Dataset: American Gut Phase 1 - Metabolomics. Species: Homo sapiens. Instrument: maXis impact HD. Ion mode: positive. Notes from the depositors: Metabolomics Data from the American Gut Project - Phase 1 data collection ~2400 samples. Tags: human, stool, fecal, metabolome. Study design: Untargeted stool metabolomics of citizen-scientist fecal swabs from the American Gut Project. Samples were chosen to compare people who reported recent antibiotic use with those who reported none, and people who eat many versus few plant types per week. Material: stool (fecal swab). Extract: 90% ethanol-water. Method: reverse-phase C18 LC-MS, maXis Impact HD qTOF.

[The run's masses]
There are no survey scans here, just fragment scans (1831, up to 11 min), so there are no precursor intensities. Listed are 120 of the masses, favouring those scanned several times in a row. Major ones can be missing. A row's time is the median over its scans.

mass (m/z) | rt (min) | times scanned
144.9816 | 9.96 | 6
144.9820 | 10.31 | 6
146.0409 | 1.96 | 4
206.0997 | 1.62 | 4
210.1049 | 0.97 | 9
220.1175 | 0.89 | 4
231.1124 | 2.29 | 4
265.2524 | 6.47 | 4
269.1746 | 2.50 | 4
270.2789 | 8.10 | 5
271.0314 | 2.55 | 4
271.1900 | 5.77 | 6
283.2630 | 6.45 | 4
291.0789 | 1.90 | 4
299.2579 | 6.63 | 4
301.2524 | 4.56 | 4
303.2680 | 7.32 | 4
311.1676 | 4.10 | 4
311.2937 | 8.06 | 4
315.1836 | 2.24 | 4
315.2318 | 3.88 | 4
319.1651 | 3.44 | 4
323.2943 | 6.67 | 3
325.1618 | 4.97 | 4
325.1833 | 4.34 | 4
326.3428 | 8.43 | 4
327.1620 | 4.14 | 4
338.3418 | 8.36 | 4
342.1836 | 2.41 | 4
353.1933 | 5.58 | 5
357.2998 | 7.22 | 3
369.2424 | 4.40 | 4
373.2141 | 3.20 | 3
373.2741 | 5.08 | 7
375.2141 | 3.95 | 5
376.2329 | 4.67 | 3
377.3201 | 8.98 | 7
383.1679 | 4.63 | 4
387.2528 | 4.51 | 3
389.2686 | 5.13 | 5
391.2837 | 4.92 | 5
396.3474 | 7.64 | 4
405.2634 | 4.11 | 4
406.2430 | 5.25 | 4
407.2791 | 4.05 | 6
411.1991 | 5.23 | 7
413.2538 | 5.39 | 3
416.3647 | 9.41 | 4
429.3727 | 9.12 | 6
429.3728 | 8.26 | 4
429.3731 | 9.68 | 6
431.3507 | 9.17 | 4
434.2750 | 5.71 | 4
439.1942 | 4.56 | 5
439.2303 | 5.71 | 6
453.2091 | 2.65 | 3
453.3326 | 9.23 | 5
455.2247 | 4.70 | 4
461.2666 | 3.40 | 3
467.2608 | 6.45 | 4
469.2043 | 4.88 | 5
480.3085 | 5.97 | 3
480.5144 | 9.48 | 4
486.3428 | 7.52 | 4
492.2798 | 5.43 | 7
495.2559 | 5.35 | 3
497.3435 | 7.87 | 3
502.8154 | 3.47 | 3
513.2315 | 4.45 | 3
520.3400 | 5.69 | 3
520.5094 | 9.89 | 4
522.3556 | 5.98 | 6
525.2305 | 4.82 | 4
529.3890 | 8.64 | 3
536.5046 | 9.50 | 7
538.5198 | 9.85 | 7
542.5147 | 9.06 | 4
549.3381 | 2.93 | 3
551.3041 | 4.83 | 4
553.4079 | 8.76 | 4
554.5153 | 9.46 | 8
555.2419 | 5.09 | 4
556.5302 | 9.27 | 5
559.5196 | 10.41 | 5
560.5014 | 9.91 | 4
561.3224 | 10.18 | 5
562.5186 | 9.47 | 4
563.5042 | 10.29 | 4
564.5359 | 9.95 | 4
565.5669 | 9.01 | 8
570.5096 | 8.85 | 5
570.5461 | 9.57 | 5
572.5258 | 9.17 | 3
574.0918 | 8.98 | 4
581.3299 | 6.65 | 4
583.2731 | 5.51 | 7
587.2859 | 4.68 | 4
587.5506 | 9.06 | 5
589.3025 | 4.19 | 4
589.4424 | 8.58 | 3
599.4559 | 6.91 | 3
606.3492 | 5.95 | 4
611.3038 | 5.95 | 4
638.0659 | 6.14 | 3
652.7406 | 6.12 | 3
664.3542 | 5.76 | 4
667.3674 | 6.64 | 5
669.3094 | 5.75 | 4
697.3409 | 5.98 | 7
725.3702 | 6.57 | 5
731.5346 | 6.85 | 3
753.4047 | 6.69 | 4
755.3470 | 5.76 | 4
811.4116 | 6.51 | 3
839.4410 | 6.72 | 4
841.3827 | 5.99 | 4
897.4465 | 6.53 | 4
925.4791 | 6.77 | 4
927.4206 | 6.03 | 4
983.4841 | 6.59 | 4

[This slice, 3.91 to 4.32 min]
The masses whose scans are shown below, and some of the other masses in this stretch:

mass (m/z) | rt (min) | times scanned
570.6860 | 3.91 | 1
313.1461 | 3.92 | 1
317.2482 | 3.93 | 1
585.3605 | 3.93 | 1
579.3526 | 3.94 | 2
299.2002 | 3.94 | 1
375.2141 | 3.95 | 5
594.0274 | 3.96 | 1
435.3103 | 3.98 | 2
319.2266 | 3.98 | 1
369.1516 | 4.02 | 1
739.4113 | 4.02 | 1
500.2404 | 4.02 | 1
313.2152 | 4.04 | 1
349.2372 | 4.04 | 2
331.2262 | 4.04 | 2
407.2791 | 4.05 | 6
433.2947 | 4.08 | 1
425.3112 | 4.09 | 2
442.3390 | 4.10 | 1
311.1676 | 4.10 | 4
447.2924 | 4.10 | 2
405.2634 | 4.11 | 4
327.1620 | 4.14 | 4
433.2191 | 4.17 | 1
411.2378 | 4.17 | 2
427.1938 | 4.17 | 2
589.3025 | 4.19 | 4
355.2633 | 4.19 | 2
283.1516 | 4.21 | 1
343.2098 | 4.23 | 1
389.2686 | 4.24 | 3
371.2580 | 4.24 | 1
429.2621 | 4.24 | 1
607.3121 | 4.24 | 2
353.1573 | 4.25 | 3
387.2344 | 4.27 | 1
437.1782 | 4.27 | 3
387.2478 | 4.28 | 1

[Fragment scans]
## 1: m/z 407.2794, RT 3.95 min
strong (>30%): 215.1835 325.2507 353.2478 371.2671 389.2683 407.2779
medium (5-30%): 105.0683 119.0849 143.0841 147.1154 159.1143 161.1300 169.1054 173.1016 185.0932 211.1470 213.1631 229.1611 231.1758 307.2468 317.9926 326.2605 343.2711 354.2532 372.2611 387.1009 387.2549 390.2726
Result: C24H39O5+; most likely C24H38O5 as [M+H]+. No structure assigned.

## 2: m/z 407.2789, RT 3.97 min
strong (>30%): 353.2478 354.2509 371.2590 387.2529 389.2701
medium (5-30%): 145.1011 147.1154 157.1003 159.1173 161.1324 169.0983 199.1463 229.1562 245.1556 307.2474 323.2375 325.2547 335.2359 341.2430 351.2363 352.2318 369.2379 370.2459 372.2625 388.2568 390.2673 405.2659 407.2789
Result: The ion is C24H39O5+. This scan alone may not settle the call.

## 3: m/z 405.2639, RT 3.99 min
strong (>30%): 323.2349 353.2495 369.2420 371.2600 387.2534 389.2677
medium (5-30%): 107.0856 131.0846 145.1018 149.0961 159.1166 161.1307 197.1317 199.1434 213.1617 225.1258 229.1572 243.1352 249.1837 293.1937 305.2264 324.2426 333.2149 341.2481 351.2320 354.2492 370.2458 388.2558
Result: Ion formula probably C24H37O5+.

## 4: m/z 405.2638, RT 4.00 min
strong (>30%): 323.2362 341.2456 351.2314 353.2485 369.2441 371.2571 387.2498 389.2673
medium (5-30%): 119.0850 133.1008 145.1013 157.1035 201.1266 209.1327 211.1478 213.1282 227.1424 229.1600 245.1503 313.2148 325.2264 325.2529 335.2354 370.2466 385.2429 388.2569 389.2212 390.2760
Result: C24H37O5+; most likely C24H36O5 as [M+H]+. No structure assigned.

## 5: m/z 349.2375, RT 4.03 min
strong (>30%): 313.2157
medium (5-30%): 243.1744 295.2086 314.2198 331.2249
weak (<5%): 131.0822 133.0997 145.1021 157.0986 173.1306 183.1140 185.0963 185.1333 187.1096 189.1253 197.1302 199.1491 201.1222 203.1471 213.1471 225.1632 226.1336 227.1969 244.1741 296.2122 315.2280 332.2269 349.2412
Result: C21H33O4+; most likely C21H32O4 as [M+H]+. No structure assigned. Confidence 0.93.
Fragment ions:
331.2249 = C21H31O3+ loss of H2O
313.2157 = C21H29O2+ loss of 2 H2O
243.1744 = C17H23O+

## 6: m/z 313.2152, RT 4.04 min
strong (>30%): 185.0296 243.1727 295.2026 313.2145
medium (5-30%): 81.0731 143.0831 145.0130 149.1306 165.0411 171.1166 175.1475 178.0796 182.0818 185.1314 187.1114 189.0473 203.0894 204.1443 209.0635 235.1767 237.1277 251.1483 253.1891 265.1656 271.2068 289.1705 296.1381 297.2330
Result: Ion formula probably C21H29O2+.

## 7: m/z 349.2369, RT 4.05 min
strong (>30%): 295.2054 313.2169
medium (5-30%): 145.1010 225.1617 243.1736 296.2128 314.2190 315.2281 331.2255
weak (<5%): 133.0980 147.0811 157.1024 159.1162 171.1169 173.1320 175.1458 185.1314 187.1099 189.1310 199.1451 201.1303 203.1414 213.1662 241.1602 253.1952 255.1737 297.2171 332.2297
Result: C21H33O4+; most likely C21H32O4 as [M+H]+. No structure assigned.

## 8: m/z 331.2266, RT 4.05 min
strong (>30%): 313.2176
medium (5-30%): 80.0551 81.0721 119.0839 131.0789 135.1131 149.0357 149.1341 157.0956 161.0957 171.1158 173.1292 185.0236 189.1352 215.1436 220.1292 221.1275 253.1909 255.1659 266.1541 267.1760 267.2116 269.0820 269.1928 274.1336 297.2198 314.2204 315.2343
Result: Comes out with scan 5, and together they fit one molecule, C21H32O4, as [M+H]+ there and [M+H-H2O]+ here. The ion is then C21H31O3+.

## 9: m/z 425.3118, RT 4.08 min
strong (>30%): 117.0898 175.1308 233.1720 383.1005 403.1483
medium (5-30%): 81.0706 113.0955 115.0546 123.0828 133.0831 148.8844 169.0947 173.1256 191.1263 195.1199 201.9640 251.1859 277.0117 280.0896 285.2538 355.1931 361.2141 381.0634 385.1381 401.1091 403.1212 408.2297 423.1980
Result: Ion formula probably C21H45O8+. This scan alone may not settle the call. Some main peaks are unassigned, so the spectrum may be mixed.

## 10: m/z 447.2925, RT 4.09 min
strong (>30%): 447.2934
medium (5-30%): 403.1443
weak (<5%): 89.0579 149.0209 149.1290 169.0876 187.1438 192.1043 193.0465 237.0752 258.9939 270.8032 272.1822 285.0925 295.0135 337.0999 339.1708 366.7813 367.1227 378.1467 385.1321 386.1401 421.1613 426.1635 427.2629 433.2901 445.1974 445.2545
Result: Ion formula probably C21H44NaO8+. This ion alone may not settle the call.

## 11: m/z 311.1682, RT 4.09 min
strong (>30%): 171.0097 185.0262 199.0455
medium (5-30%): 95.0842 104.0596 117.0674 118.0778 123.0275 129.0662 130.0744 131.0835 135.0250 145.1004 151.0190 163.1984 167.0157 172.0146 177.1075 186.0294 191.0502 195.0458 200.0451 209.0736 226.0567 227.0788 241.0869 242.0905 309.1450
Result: C17H27O3S+; most likely C17H26O3S as [M+H]+. No structure assigned. This scan alone may not settle the call. Confidence 0.75.
Fragment ions:
195.0458 = C10H11O2S+
185.0262 = C8H9O3S+
171.0097 = C7H7O3S+
167.0157 = C8H7O2S+
145.1004 = C11H13+
135.0250 = C8H7S+
118.0778 = C9H10+•

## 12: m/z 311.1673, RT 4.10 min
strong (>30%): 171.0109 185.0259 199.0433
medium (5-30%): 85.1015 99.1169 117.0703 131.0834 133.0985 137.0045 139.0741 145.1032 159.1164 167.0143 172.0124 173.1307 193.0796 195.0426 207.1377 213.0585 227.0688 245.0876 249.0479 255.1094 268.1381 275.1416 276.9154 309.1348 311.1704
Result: C17H27O3S+; most likely C17H26O3S as [M+H]+. No structure assigned. Confidence 0.81.
Fragment ions:
207.1377 = C13H19O2+
185.0259 = C8H9O3S+
171.0109 = C7H7O3S+
159.1164 = C12H15+
145.1032 = C8H17S+
139.0741 = C8H11O2+
137.0045 = C7H5OS+
117.0703 = C9H9+
99.1169 = C7H15+
85.1015 = C6H13+

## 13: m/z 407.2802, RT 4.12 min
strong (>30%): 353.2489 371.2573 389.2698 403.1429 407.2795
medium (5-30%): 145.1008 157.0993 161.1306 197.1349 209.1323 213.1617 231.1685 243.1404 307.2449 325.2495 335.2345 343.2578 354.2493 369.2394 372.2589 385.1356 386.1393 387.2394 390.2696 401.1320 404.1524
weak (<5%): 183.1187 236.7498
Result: The ion is C24H39O5+. This scan alone may not settle the call.

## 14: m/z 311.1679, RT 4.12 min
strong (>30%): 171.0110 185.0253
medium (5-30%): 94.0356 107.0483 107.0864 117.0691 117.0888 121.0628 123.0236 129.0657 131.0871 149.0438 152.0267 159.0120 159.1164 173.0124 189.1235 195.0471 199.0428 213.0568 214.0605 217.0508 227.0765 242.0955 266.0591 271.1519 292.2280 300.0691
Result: Ion formula probably C17H27O3S+. Confidence 0.61.
Fragment ions:
213.0568 = C10H13O3S+ loss of C7H14
195.0471 = C10H11O2S+
185.0253 = C8H9O3S+
171.0110 = C7H7O3S+
159.1164 = C12H15+
117.0691 = C9H9+
107.0483 = C7H7O+

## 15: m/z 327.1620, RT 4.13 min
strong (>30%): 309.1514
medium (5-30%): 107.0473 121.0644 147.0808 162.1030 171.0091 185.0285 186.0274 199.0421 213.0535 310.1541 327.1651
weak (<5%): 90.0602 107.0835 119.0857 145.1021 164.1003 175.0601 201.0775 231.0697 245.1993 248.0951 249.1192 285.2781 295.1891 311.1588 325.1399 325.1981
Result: Ion formula probably C17H27O4S+. This scan alone may not settle the call. Confidence 0.75.
Fragment ions:
327.1651 = C17H27O4S+ (precursor)
309.1514 = C17H25O3S+ loss of H2O
199.0421 = C9H11O3S+
147.0808 = C10H11O+
121.0644 = C8H9O+
119.0857 = C9H11+

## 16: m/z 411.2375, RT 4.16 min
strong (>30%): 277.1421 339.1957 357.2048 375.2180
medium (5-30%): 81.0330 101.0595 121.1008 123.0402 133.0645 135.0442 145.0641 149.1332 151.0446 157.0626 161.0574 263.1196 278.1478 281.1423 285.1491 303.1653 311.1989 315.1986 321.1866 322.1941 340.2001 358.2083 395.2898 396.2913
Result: C22H35O7+; most likely C22H34O7 as [M+H]+. No structure assigned. Confidence 0.95.
Fragment ions:
357.2048 = C22H29O4+ loss of 3 H2O
339.1957 = C22H27O3+
311.1989 = C21H27O2+
277.1421 = C16H21O4+
145.0641 = C10H9O+
135.0442 = C8H7O2+
133.0645 = C9H9O+
121.1008 = C9H13+
101.0595 = C5H9O2+
81.0330 = C5H5O+

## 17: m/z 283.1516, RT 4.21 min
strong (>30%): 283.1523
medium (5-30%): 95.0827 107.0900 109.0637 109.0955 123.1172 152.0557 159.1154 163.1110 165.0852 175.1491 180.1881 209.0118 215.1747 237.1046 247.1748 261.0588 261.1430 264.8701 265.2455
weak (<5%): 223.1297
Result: Neutral losses: HCl to 247.1748, C2H4O2 to 223.1297.

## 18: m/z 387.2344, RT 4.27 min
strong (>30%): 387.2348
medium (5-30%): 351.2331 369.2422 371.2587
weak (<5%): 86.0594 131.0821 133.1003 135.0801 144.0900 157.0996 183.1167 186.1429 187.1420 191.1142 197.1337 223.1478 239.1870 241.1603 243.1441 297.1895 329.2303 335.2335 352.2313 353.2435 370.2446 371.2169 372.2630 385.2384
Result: By mass alone: 135.0801 C9H11O+, 133.1003 C10H13+, 86.0594 C4H8NO+.

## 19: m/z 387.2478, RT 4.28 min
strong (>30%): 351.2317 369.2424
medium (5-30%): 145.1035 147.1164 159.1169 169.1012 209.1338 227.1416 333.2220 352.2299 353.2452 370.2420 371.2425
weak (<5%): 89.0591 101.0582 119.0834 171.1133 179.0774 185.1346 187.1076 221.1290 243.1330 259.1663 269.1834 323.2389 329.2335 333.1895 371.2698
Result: By mass alone: 169.1012 C13H13+, 159.1169 C12H15+, 147.1164 C11H15+.

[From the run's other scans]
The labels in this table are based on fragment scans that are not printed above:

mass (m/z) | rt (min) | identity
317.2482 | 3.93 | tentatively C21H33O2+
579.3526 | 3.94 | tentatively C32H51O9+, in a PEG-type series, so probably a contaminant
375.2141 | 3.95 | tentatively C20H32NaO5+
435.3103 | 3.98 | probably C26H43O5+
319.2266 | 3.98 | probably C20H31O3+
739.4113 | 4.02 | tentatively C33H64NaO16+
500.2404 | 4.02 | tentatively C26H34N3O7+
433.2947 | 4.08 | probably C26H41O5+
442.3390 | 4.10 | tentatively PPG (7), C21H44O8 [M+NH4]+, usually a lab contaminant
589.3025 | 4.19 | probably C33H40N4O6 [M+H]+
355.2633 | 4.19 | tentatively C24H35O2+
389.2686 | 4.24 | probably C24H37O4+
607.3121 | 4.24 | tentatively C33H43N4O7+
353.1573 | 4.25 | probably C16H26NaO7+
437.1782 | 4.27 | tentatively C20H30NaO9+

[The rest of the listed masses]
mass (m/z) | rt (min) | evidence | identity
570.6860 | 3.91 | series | probably a PEG-type polymer or detergent, one of a series with steps of C2H4O
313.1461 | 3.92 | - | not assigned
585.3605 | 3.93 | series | probably a PEG-type polymer or detergent, one of a series with steps of C2H4O
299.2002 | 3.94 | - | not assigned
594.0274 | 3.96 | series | probably a PEG-type polymer or detergent, one of a series with steps of C2H4O
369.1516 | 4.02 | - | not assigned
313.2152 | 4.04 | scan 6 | tentatively C21H29O2+
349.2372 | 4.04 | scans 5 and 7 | probably C21H32O4 [M+H]+
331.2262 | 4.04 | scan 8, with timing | probably [M+H-H2O]+ of the molecule that gives 349.2372 (C21H32O4)
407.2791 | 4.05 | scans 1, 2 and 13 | probably C24H38O5 [M+H]+
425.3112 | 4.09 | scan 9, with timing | probably [M+H]+ of the molecule that gives 442.3390 (tentatively PPG (7)), usually a lab contaminant
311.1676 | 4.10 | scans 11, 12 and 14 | probably C17H26O3S [M+H]+
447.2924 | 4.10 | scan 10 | tentatively C21H44NaO8+
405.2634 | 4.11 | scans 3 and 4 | probably C24H36O5 [M+H]+
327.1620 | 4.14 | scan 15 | tentatively C17H27O4S+
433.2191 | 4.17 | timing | probably [M+Na]+ of the molecule that gives 411.2378 (C22H34O7)
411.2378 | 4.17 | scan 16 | probably C22H34O7 [M+H]+
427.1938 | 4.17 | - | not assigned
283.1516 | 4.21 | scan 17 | not assigned
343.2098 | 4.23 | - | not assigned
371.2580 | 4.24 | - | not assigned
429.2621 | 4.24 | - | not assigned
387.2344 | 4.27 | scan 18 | not assigned
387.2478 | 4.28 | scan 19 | not assigned

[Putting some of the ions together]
- At 4.04 min, 2 masses probably come from one molecule, C21H32O4: 349.2372 [M+H]+ and 331.2262 [M+H-H2O]+.
- At 4.10 min, 2 masses probably come from one molecule, tentatively PPG (7) (C21H44O8), usually a lab contaminant: 442.3390 [M+NH4]+ and 425.3112 [M+H]+.
- At 4.17 min, 2 masses probably come from one molecule, C22H34O7: 411.2378 [M+H]+ and 433.2191 [M+Na]+.